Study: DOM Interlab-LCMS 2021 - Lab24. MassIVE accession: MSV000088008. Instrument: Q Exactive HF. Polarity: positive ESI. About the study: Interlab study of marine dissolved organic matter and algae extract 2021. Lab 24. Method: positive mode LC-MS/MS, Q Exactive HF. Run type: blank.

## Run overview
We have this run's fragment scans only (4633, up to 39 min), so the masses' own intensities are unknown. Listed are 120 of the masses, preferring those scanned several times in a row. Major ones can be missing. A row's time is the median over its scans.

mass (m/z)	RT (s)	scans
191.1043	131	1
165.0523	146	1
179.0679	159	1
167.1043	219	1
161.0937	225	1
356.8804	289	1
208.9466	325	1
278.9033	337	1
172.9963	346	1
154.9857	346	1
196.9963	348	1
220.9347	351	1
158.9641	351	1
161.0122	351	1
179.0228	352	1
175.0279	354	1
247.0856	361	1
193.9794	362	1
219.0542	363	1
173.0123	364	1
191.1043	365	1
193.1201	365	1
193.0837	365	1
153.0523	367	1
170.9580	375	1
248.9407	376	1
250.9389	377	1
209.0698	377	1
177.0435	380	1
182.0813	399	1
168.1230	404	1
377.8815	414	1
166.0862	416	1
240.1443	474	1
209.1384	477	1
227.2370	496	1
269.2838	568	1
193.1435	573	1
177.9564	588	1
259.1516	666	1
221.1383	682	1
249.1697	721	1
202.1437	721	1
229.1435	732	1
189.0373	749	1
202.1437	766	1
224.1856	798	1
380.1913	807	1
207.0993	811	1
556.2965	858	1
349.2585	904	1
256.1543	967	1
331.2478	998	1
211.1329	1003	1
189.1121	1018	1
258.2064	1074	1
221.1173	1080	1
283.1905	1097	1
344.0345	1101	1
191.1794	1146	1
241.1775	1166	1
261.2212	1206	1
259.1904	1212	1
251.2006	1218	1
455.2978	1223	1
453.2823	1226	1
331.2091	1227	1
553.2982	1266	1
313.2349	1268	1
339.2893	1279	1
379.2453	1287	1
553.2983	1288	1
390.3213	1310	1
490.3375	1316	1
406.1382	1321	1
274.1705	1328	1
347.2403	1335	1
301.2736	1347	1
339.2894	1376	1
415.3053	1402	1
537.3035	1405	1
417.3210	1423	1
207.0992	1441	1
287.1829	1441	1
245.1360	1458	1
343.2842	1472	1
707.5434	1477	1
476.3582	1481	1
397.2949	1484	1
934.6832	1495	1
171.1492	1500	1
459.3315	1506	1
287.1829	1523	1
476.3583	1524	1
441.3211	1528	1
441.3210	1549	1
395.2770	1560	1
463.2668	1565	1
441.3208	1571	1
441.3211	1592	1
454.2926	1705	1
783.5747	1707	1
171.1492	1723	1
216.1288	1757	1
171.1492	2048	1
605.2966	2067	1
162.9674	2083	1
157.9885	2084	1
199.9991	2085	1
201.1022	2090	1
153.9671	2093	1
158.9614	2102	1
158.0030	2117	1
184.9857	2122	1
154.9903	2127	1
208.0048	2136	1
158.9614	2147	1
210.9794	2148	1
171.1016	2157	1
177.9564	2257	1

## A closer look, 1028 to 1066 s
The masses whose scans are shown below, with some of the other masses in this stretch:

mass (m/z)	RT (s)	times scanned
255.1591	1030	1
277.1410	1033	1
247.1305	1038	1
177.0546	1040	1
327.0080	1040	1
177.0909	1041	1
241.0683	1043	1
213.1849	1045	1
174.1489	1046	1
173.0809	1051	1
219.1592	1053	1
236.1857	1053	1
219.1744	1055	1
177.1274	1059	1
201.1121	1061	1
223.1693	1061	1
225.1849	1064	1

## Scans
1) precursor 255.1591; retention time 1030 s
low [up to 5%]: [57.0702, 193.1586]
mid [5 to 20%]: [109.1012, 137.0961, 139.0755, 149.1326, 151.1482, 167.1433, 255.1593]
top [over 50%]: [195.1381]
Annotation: The ion is C14H23O4+. Estimated probability 0.99.
Annotated peaks: m/z 255.1593 C14H23O4+ precursor; m/z 195.1381 C12H19O2+ (C2H4O2 lost); m/z 167.1433 C11H19O+ (C3H4O3 lost); m/z 151.1482 C11H19+; m/z 149.1326 C11H17+; m/z 139.0755 C8H11O2+; m/z 137.0961 C9H13O+; m/z 109.1012 C8H13+

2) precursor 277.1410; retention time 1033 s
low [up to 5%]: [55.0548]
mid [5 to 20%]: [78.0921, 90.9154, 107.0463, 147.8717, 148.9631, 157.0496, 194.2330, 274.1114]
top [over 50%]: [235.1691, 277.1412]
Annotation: The ion is C14H22NaO4+. This ion alone may not settle the call.

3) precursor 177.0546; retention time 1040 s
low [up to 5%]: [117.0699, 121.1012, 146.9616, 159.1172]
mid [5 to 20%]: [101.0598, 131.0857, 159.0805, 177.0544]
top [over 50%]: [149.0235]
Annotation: [M+H-H2O]+ of C10H10O4; a weak lead is Monoethyl phthalate, CCOC(=O)c1ccccc1C(=O)O or something close to it. Estimated probability 0.61.
Structure candidates for C10H10O4 [M+H-H2O]+, most likely first: Monoethyl phthalate, CCOC(=O)c1ccccc1C(=O)O, p=27%; something else, p=73%
Annotated peaks: m/z 177.0544 C10H9O3+ precursor; m/z 149.0235 C8H5O3+ (C2H4 lost)

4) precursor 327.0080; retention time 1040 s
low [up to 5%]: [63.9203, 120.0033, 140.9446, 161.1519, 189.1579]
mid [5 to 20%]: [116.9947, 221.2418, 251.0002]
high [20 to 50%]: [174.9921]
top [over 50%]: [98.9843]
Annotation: Ion formula probably C9H19Cl3O4P+. Estimated probability 0.88.

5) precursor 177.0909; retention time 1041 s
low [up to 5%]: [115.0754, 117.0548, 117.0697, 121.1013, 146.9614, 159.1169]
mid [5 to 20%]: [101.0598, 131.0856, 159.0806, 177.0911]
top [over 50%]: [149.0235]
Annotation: The ion is C11H13O2+. Some main peaks are unassigned, so the spectrum may be mixed.

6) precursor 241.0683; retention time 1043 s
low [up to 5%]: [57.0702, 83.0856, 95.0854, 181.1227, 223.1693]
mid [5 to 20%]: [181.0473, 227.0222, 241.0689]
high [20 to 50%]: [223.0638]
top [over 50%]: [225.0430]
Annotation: Likely siloxane background ion. Estimated probability 0.95.

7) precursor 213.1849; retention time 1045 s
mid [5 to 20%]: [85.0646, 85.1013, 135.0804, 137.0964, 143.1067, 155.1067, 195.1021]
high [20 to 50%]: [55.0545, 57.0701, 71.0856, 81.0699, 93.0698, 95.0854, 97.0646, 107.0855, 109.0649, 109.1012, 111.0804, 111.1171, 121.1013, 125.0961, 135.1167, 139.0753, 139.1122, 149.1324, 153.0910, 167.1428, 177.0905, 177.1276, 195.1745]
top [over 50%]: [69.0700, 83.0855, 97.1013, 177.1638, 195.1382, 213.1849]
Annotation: C13H25O2+; most likely C13H24O2 as [M+H]+. No structure assigned. Estimated probability 0.82.
Annotated peaks: m/z 213.1849 C13H25O2+ precursor; m/z 195.1745 C13H23O+ (H2O lost); m/z 177.1638 C13H21+ (2 H2O lost); m/z 167.1428 C11H19O+ (C2H6O lost); m/z 155.1067 C9H15O2+ (C4H10 lost); m/z 149.1324 C11H17+; m/z 143.1067 C8H15O2+ (C5H10 lost); m/z 139.1122 C9H15O+ (C4H10O lost); m/z 135.1167 C10H15+; m/z 125.0961 C8H13O+ (C5H12O lost); m/z 111.1171 C8H15+; m/z 111.0804 C7H11O+; m/z 109.1012 C8H13+; m/z 109.0649 C7H9O+; m/z 107.0855 C8H11+; m/z 97.1013 C7H13+; m/z 97.0646 C6H9O+; m/z 95.0854 C7H11+; m/z 93.0698 C7H9+; m/z 85.1013 C6H13+; m/z 85.0646 C5H9O+; m/z 83.0855 C6H11+; m/z 81.0699 C6H9+; m/z 71.0856 C5H11+; m/z 69.0700 C5H9+; m/z 57.0701 C4H9+; m/z 55.0545 C4H7+

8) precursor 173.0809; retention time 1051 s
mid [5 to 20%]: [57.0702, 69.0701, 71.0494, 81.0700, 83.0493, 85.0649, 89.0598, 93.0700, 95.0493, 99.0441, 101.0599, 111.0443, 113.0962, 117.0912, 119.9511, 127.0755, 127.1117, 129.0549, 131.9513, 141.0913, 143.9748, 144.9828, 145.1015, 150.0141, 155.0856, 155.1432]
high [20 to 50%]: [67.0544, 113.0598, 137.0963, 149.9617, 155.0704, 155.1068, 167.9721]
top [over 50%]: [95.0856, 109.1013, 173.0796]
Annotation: The ion is C8H13O4+. Estimated probability 0.99.
Annotated peaks: m/z 173.0796 C8H13O4+ precursor; m/z 155.0704 C8H11O3+ (H2O lost); m/z 129.0549 C6H9O3+ (C2H4O lost); m/z 127.0755 C7H11O2+ (CH2O2 lost); m/z 117.0912 C6H13O2+ (C2O2 lost); m/z 113.0598 C6H9O2+ (C2H4O2 lost); m/z 111.0443 C6H7O2+ (C2H6O2 lost); m/z 101.0599 C5H9O2+ (C3H4O2 lost); m/z 99.0441 C5H7O2+ (C3H6O2 lost); m/z 95.0856 C7H11+ (CH2O4 lost); m/z 95.0493 C6H7O+ (C2H6O3 lost); m/z 93.0700 C7H9+ (CH4O4 lost); m/z 89.0598 C4H9O2+ (C4H4O2 lost); m/z 85.0649 C5H9O+ (C3H4O3 lost); m/z 83.0493 C5H7O+ (C3H6O3 lost); m/z 81.0700 C6H9+ (C2H4O4 lost); m/z 71.0494 C4H7O+; m/z 69.0701 C5H9+; m/z 67.0544 C5H7+; m/z 57.0702 C4H9+

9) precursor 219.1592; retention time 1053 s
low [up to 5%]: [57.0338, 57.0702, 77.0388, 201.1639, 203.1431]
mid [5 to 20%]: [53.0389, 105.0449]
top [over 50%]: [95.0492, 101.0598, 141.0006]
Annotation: C11H23O4+; most likely C11H22O4 as [M+H]+. No structure assigned. Estimated probability 0.93.
Annotated peaks: m/z 101.0598 C5H9O2+; m/z 95.0492 C6H7O+; m/z 77.0388 C6H5+; m/z 57.0338 C3H5O+; m/z 53.0389 C4H5+

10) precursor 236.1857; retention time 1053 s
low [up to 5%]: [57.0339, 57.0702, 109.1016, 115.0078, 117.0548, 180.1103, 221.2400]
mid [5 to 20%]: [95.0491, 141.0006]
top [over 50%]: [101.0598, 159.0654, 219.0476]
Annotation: Elutes with scan 9, and together they fit one molecule, C11H22O4, as [M+H]+ there and [M+NH4]+ here. The ion is then C11H26NO4+.

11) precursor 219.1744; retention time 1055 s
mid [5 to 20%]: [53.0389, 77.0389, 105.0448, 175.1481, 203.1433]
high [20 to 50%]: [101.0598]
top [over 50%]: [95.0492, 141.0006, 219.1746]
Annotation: Ion formula probably C15H23O+.

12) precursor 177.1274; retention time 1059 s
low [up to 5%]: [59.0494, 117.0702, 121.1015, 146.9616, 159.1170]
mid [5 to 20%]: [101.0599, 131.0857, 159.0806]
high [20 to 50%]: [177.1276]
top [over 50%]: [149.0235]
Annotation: Ion formula probably C12H17O+. May be an in-source fragment. Some main peaks are unassigned, so the spectrum may be mixed.

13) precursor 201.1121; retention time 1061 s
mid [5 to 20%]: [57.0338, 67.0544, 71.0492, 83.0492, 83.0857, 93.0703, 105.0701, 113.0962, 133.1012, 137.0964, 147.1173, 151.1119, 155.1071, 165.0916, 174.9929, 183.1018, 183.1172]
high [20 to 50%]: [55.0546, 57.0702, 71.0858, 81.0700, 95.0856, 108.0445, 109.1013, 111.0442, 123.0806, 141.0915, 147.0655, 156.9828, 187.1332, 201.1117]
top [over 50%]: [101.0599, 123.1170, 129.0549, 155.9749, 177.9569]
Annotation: The ion at 101.0599 would be the monomer if this is a proton-bound dimer. Mass differences fit 2 H2O to 165.0916, C2H4O2 to 141.0915, CH2O2 + H2O to 137.0964, C6H10O4 to 55.0546. Low-mass fragments fit 155.1071 C9H15O2+, 151.1119 C10H15O+, 147.1173 C11H15+, 147.0655 C6H11O4+, 141.0915 C8H13O2+, 137.0964 C9H13O+, 133.1012 C10H13+, 129.0549 C6H9O3+, 123.1170 C9H15+, 123.0806 C8H11O+, 113.0962 C7H13O+, 111.0442 C6H7O2+, 109.1013 C8H13+, 101.0599 C5H9O2+, 95.0856 C7H11+, 93.0703 C7H9+, 83.0857 C6H11+, 83.0492 C5H7O+, 81.0700 C6H9+, 71.0858 C5H11+, 71.0492 C4H7O+, 67.0544 C5H7+, 57.0702 C4H9+, 57.0338 C3H5O+, 55.0546 C4H7+.

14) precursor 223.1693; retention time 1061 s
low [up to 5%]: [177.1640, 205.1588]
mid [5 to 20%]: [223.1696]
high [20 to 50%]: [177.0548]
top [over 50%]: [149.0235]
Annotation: The ion is C14H23O2+. Some main peaks are unassigned, so the spectrum may be mixed.

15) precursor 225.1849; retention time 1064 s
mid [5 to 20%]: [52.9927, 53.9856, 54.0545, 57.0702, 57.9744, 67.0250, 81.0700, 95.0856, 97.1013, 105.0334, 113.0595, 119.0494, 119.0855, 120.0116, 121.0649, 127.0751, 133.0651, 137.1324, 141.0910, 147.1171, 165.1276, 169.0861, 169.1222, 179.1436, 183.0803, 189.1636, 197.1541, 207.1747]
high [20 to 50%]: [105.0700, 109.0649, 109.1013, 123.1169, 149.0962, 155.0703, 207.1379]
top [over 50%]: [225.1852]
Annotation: The ion is C14H25O2+. Estimated probability 0.96.
Annotated peaks: m/z 225.1852 C14H25O2+ precursor; m/z 207.1747 C14H23O+ (H2O lost); m/z 197.1541 C12H21O2+ (C2H4 lost); m/z 189.1636 C14H21+ (2 H2O lost); m/z 179.1436 C12H19O+ (C2H6O lost); m/z 169.1222 C10H17O2+ (C4H8 lost); m/z 165.1276 C11H17O+ (C3H8O lost); m/z 147.1171 C11H15+; m/z 141.0910 C8H13O2+ (C6H12 lost); m/z 137.1324 C10H17+ (C4H8O2 lost); m/z 127.0751 C7H11O2+ (C7H14 lost); m/z 123.1169 C9H15+; m/z 121.0649 C8H9O+; m/z 119.0855 C9H11+; m/z 113.0595 C6H9O2+; m/z 109.1013 C8H13+; m/z 109.0649 C7H9O+; m/z 105.0700 C8H9+; m/z 97.1013 C7H13+; m/z 95.0856 C7H11+; m/z 81.0700 C6H9+; m/z 57.0702 C4H9+

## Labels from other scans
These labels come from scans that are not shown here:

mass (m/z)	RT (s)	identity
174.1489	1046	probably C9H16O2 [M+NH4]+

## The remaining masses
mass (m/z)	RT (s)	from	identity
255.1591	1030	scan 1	C14H23O4+
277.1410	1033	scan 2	probably C14H22NaO4+
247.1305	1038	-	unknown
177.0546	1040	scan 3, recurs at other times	tentatively Monoethyl phthalate or an isomer, C10H10O4 [M+H-H2O]+, usually a lab contaminant (perhaps background, or a peak's tail)
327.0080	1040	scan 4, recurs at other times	tentatively C9H19Cl3O4P+ (perhaps background, or a peak's tail)
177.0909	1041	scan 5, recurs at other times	probably C11H13O2+ (the spectrum may be mixed) (perhaps background, or a peak's tail)
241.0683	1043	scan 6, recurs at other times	probably a siloxane background ion (perhaps background, or a peak's tail)
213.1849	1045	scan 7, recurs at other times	probably C13H24O2 [M+H]+ (perhaps background, or a peak's tail)
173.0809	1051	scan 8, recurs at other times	C8H13O4+ (perhaps background, or a peak's tail)
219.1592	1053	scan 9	probably C11H22O4 [M+H]+
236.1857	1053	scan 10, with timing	probably [M+NH4]+ of the molecule that gives 219.1592 (C11H22O4)
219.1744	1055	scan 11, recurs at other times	tentatively C15H23O+ (perhaps background, or a peak's tail)
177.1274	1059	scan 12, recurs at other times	tentatively C12H17O+ (the spectrum may be mixed) (perhaps background, or a peak's tail)
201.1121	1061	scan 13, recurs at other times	unknown (perhaps background, or a peak's tail)
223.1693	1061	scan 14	probably C14H23O2+ (the spectrum may be mixed)
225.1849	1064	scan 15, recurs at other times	C14H25O2+ (perhaps background, or a peak's tail)

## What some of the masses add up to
- At 1053 s, 2 masses probably come from one molecule, C11H22O4: 219.1592 [M+H]+ and 236.1857 [M+NH4]+.